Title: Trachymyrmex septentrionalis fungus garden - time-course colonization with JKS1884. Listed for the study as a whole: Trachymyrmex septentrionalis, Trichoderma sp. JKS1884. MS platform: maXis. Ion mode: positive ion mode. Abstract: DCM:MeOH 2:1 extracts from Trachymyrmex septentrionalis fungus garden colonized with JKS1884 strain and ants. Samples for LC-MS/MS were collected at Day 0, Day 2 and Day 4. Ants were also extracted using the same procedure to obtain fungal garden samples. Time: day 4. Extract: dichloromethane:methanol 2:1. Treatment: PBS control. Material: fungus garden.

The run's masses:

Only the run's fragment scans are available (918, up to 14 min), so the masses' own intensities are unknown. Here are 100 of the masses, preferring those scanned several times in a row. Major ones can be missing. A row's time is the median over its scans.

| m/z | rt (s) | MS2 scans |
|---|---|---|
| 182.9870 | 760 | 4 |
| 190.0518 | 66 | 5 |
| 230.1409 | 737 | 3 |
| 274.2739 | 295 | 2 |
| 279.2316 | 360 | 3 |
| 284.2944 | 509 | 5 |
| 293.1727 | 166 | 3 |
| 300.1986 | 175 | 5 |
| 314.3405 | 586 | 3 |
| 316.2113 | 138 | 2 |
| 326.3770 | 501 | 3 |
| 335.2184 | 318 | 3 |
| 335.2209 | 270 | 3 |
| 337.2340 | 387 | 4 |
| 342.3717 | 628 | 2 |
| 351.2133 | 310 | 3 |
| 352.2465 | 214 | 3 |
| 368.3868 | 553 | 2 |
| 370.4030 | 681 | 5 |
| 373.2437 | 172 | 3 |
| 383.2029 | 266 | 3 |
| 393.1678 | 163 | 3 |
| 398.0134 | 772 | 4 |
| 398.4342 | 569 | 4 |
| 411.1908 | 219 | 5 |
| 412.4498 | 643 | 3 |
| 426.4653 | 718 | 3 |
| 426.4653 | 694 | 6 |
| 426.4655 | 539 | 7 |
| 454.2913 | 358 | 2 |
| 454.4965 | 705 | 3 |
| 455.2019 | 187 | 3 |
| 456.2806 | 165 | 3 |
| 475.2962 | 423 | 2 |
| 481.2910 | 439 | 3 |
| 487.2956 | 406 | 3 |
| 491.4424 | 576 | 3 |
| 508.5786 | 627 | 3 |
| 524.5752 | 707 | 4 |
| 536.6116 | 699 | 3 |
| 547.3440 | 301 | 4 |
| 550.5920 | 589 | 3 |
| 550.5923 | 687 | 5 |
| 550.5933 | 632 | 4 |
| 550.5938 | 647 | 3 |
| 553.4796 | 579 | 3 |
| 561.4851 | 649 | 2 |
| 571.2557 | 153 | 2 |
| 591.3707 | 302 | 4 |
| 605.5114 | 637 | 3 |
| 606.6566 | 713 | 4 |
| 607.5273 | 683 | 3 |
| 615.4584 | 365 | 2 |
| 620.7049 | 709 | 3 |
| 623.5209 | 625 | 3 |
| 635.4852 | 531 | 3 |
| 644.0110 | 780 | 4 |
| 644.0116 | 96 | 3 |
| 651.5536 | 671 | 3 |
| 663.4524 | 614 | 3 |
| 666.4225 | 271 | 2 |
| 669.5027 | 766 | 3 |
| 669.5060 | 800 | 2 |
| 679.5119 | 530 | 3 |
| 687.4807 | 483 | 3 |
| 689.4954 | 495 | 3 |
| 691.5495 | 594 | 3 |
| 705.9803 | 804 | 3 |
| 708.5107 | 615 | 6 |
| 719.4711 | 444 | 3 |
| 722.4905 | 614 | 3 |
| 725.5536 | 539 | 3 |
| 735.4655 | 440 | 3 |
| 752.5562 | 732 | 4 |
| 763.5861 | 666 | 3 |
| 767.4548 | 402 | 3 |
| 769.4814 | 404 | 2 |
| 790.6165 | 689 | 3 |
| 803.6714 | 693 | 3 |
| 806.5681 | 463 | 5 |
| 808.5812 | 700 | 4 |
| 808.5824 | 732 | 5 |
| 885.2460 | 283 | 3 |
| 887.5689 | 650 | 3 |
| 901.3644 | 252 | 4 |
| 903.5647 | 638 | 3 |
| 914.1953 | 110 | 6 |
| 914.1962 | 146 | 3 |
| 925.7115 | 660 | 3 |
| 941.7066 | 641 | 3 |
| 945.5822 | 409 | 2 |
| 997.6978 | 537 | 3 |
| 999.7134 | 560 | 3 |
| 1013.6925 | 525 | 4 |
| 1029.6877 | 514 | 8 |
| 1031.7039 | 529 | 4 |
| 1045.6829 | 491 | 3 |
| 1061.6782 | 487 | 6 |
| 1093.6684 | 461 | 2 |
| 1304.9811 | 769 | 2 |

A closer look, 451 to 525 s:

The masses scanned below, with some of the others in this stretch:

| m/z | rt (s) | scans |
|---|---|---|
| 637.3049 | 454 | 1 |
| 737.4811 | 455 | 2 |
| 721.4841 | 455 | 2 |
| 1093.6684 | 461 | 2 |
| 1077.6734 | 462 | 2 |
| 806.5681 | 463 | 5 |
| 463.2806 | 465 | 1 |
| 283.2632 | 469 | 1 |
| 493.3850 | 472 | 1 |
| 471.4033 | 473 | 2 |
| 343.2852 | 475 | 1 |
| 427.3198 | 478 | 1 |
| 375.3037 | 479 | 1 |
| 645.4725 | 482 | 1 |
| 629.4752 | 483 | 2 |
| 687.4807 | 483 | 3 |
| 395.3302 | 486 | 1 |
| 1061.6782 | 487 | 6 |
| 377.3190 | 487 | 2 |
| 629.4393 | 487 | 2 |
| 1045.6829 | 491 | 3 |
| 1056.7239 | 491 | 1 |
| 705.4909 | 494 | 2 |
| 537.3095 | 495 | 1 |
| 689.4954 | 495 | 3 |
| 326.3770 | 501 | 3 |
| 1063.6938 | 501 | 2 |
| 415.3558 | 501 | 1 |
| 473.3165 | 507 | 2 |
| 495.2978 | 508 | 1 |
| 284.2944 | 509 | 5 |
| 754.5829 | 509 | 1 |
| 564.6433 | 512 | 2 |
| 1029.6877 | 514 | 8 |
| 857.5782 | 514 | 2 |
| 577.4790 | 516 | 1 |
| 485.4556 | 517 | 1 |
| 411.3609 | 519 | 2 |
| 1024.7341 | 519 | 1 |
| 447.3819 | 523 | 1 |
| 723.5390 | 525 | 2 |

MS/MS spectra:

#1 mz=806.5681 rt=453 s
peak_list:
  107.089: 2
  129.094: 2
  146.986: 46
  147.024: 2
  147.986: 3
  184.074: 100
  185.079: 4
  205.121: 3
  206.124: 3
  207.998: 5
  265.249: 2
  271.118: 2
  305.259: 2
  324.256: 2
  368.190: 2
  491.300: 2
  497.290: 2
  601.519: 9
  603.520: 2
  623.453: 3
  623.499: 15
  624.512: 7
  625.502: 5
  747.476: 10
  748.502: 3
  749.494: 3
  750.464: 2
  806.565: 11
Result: C46H81NO8P+; most likely C46H80NO8P as [M+H]+. No structure assigned. Class: Glycerophospholipids.
Peak assignments: 146.986 = C4H4O4P+; 184.074 = C5H15NO4P+; 601.519 = C39H69O4+; 806.565 = precursor

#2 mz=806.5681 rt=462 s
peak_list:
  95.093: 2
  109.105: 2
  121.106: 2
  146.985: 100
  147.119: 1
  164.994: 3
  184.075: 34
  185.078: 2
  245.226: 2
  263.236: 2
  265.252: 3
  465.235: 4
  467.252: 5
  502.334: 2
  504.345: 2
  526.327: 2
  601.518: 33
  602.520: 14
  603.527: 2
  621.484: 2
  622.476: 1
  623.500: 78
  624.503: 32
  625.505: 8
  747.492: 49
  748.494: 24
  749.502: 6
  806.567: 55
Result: Tentative composition C44H82NNaO8P+. Class: Glycerophospholipids.
Peak assignments: 146.985 = C4H4O4P+; 806.567 = precursor

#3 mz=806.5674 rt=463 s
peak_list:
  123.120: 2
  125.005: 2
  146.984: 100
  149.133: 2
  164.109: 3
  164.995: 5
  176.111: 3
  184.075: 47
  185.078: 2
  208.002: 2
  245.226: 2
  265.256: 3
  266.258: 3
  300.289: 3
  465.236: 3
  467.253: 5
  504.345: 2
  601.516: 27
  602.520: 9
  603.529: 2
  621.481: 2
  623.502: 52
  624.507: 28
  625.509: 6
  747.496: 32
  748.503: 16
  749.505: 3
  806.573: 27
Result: C46H81NO8P+; most likely C46H80NO8P as [M+H]+. No structure assigned. Class: Glycerophospholipids.
Peak assignments: 146.984 = C4H4O4P+; 164.995 = C4H6O5P+; 184.075 = C5H15NO4P+; 747.496 = C43H72O8P+ loss of C3H9N; 748.503 = C43H73O8P+•; 806.573 = precursor

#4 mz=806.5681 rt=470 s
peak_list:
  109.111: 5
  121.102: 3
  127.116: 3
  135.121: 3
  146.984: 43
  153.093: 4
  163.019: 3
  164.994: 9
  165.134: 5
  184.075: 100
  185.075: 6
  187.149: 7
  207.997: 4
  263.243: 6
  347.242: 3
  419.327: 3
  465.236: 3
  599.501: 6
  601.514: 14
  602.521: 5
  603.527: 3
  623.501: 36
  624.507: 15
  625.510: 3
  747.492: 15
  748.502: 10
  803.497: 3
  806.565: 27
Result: C46H81NO8P+; most likely C46H80NO8P as [M+H]+. No structure assigned. Class: Glycerophospholipids.
Peak assignments: 146.984 = C4H4O4P+; 184.075 = C5H15NO4P+; 187.149 = C14H19+; 806.565 = precursor

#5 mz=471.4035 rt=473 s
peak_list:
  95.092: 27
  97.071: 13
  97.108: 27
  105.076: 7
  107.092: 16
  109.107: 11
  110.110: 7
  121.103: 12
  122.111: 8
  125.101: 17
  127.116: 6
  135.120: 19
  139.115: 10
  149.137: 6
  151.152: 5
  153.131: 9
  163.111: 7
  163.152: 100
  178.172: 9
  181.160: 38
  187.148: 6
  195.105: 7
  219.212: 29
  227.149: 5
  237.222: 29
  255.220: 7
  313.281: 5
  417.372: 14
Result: C28H55O5+; most likely C28H54O5 as [M+H]+. No structure assigned. Much of the strong signal is not assigned to this ion.

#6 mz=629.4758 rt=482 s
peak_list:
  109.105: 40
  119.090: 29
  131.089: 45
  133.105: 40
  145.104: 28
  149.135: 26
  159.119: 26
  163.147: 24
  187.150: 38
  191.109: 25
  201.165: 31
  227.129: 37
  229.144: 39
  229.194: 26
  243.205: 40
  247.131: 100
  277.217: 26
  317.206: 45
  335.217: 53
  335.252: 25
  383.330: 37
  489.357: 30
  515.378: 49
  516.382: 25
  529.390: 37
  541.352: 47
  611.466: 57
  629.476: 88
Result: Tentative composition C39H65O6+.

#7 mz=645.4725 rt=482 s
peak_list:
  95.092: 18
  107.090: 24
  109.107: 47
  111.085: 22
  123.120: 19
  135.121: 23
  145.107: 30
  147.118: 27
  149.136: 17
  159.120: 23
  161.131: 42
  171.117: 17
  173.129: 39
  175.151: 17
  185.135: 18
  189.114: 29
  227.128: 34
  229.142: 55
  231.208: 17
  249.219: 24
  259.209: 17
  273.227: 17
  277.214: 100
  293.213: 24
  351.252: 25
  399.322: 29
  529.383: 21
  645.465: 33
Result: Low-mass fragments fit 171.117 C13H15+, 147.118 C11H15+. No confident formula. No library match.

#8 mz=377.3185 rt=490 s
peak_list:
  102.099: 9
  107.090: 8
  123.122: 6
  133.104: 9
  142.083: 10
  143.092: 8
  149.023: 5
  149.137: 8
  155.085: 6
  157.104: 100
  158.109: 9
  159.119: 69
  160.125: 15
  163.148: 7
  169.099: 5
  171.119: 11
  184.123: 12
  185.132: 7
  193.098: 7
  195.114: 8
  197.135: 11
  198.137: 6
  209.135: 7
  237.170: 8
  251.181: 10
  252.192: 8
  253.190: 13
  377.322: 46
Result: The ion is C28H41+. A better scan would help confirm this. Much of the strong signal is not assigned to this ion.

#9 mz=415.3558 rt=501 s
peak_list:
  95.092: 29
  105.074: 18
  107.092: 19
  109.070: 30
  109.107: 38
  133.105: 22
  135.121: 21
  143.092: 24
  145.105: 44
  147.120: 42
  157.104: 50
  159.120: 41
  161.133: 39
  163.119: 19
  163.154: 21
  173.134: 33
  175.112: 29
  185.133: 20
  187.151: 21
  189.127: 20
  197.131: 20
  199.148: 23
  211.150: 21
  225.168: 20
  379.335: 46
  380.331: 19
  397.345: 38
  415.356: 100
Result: Low-mass fragments fit 173.134 C13H17+, 161.133 C12H17+. No confident formula. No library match.

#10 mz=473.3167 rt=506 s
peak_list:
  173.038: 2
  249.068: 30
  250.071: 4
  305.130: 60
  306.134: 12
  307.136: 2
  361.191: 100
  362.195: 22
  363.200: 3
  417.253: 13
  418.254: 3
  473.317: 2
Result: Candidate ion formulas, none certain: C31H41N2O2+, score 0.09. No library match.

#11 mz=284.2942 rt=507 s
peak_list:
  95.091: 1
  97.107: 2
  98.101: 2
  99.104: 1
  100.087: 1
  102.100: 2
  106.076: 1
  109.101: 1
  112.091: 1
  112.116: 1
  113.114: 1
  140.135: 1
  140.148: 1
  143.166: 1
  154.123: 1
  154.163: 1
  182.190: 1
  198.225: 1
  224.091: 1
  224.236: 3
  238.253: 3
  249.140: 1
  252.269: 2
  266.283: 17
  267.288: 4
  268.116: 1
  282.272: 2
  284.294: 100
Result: Neutral losses: CH4O to 252.269. No confident formula. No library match.

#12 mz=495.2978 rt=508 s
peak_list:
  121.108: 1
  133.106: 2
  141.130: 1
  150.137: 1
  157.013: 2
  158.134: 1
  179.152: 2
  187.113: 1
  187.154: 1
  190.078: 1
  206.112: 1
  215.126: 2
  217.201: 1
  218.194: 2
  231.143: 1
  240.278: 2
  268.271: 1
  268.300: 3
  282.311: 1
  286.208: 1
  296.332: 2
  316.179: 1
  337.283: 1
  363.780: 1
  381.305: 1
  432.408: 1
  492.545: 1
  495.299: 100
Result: The ion is C29H45NaO3P+. This ion alone may not settle the call.

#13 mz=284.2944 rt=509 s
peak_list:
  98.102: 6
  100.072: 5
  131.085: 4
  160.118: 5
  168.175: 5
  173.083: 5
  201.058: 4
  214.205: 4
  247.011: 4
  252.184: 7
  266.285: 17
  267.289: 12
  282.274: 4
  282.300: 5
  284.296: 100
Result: C18H38NO+; most likely C18H37NO as [M+H]+. No structure assigned.

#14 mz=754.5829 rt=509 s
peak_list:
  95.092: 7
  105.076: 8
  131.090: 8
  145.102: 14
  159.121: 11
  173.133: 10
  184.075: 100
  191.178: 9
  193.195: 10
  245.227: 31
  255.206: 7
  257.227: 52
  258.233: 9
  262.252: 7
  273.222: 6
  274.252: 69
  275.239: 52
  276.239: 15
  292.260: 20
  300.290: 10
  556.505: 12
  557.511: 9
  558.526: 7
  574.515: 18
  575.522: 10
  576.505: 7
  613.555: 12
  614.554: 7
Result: Low-mass fragments fit 173.133 C13H17+, 145.102 C11H13+. No confident formula. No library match.

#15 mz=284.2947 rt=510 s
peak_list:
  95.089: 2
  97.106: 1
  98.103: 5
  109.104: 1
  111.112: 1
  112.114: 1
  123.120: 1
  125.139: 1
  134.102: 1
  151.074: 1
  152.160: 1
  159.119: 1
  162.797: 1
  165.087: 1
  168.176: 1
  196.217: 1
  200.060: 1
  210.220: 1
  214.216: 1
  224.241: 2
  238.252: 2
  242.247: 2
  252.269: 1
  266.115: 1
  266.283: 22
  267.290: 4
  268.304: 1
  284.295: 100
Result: The ion is C18H38NO+. A better scan would help confirm this.

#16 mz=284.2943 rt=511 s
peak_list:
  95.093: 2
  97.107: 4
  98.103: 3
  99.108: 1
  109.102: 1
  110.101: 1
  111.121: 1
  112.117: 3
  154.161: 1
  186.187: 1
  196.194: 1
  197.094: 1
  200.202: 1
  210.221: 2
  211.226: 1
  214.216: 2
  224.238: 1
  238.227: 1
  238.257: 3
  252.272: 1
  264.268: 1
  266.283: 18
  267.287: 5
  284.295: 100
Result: The ion is C18H38NO+. A better scan would help confirm this.

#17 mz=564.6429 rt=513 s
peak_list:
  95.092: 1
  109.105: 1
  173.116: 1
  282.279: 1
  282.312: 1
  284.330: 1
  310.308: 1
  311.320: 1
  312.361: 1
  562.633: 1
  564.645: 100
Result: The ion is C39H82N+. A better scan would help confirm this.

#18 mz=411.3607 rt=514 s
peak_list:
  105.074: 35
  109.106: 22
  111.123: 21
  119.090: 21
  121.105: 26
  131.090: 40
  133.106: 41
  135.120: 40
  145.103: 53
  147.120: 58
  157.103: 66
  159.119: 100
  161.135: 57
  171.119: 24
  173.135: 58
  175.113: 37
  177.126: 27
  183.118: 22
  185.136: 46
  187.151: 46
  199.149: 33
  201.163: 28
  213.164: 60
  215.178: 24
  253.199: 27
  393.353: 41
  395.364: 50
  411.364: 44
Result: The ion is C29H47O+. A better scan would help confirm this. Much of the strong signal is not assigned to this ion.

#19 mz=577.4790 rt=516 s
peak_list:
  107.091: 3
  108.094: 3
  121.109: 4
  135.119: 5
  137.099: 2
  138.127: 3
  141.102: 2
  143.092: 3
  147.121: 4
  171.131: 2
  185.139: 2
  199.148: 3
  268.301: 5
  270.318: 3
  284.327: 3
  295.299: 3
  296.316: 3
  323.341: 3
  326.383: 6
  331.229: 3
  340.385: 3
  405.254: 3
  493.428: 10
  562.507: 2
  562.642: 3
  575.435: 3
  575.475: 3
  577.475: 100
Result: No confident formula. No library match.

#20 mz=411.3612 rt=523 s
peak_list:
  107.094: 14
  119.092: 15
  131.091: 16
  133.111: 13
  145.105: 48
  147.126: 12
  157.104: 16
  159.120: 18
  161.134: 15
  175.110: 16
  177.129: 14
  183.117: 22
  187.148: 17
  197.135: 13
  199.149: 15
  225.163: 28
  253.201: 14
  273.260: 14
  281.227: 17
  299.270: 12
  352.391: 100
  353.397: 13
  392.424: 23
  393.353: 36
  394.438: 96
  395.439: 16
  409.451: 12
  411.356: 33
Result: Tentative composition C29H47O+. Much of the strong signal is not assigned to this ion.

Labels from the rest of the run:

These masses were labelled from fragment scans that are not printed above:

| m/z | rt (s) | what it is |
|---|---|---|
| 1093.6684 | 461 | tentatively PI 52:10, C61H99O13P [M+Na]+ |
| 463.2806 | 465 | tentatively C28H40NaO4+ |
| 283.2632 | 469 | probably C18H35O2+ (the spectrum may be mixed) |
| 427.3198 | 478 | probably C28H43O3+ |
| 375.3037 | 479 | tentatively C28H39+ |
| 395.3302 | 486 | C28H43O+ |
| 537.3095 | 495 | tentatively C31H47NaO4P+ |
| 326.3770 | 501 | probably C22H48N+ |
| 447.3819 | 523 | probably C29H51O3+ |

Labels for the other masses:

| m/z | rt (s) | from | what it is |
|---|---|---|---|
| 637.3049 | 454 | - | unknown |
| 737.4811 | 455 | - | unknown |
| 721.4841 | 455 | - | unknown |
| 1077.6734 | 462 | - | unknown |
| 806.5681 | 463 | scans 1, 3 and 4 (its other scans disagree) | probably C46H80NO8P [M+H]+ |
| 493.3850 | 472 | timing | probably [M+Na]+ of the molecule that gives 471.4033 (C28H54O5) |
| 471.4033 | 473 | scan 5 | probably C28H54O5 [M+H]+ (the spectrum may be mixed) |
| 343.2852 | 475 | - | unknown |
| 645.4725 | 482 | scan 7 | unknown |
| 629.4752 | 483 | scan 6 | tentatively C39H65O6+ |
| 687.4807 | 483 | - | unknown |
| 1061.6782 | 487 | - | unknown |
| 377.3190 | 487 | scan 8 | probably C28H41+ (the spectrum may be mixed) |
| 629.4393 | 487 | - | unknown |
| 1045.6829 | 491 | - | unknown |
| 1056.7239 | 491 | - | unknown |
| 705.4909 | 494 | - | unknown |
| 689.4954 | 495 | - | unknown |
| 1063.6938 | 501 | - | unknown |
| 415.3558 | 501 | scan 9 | unknown |
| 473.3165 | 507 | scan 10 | unknown |
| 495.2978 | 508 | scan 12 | probably C29H45NaO3P+ |
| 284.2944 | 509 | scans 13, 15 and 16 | probably C18H37NO [M+H]+ |
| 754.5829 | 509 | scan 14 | unknown |
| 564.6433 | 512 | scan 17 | probably C39H82N+ |
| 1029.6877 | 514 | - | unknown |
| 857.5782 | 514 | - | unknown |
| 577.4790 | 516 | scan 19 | unknown |
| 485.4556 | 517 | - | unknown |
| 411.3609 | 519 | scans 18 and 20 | probably C29H47O+ (the spectrum may be mixed) |
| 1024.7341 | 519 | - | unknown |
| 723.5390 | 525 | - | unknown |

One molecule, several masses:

- At 473 s, 2 masses probably come from one molecule, C28H54O5: 471.4033 [M+H]+ and 493.3850 [M+Na]+.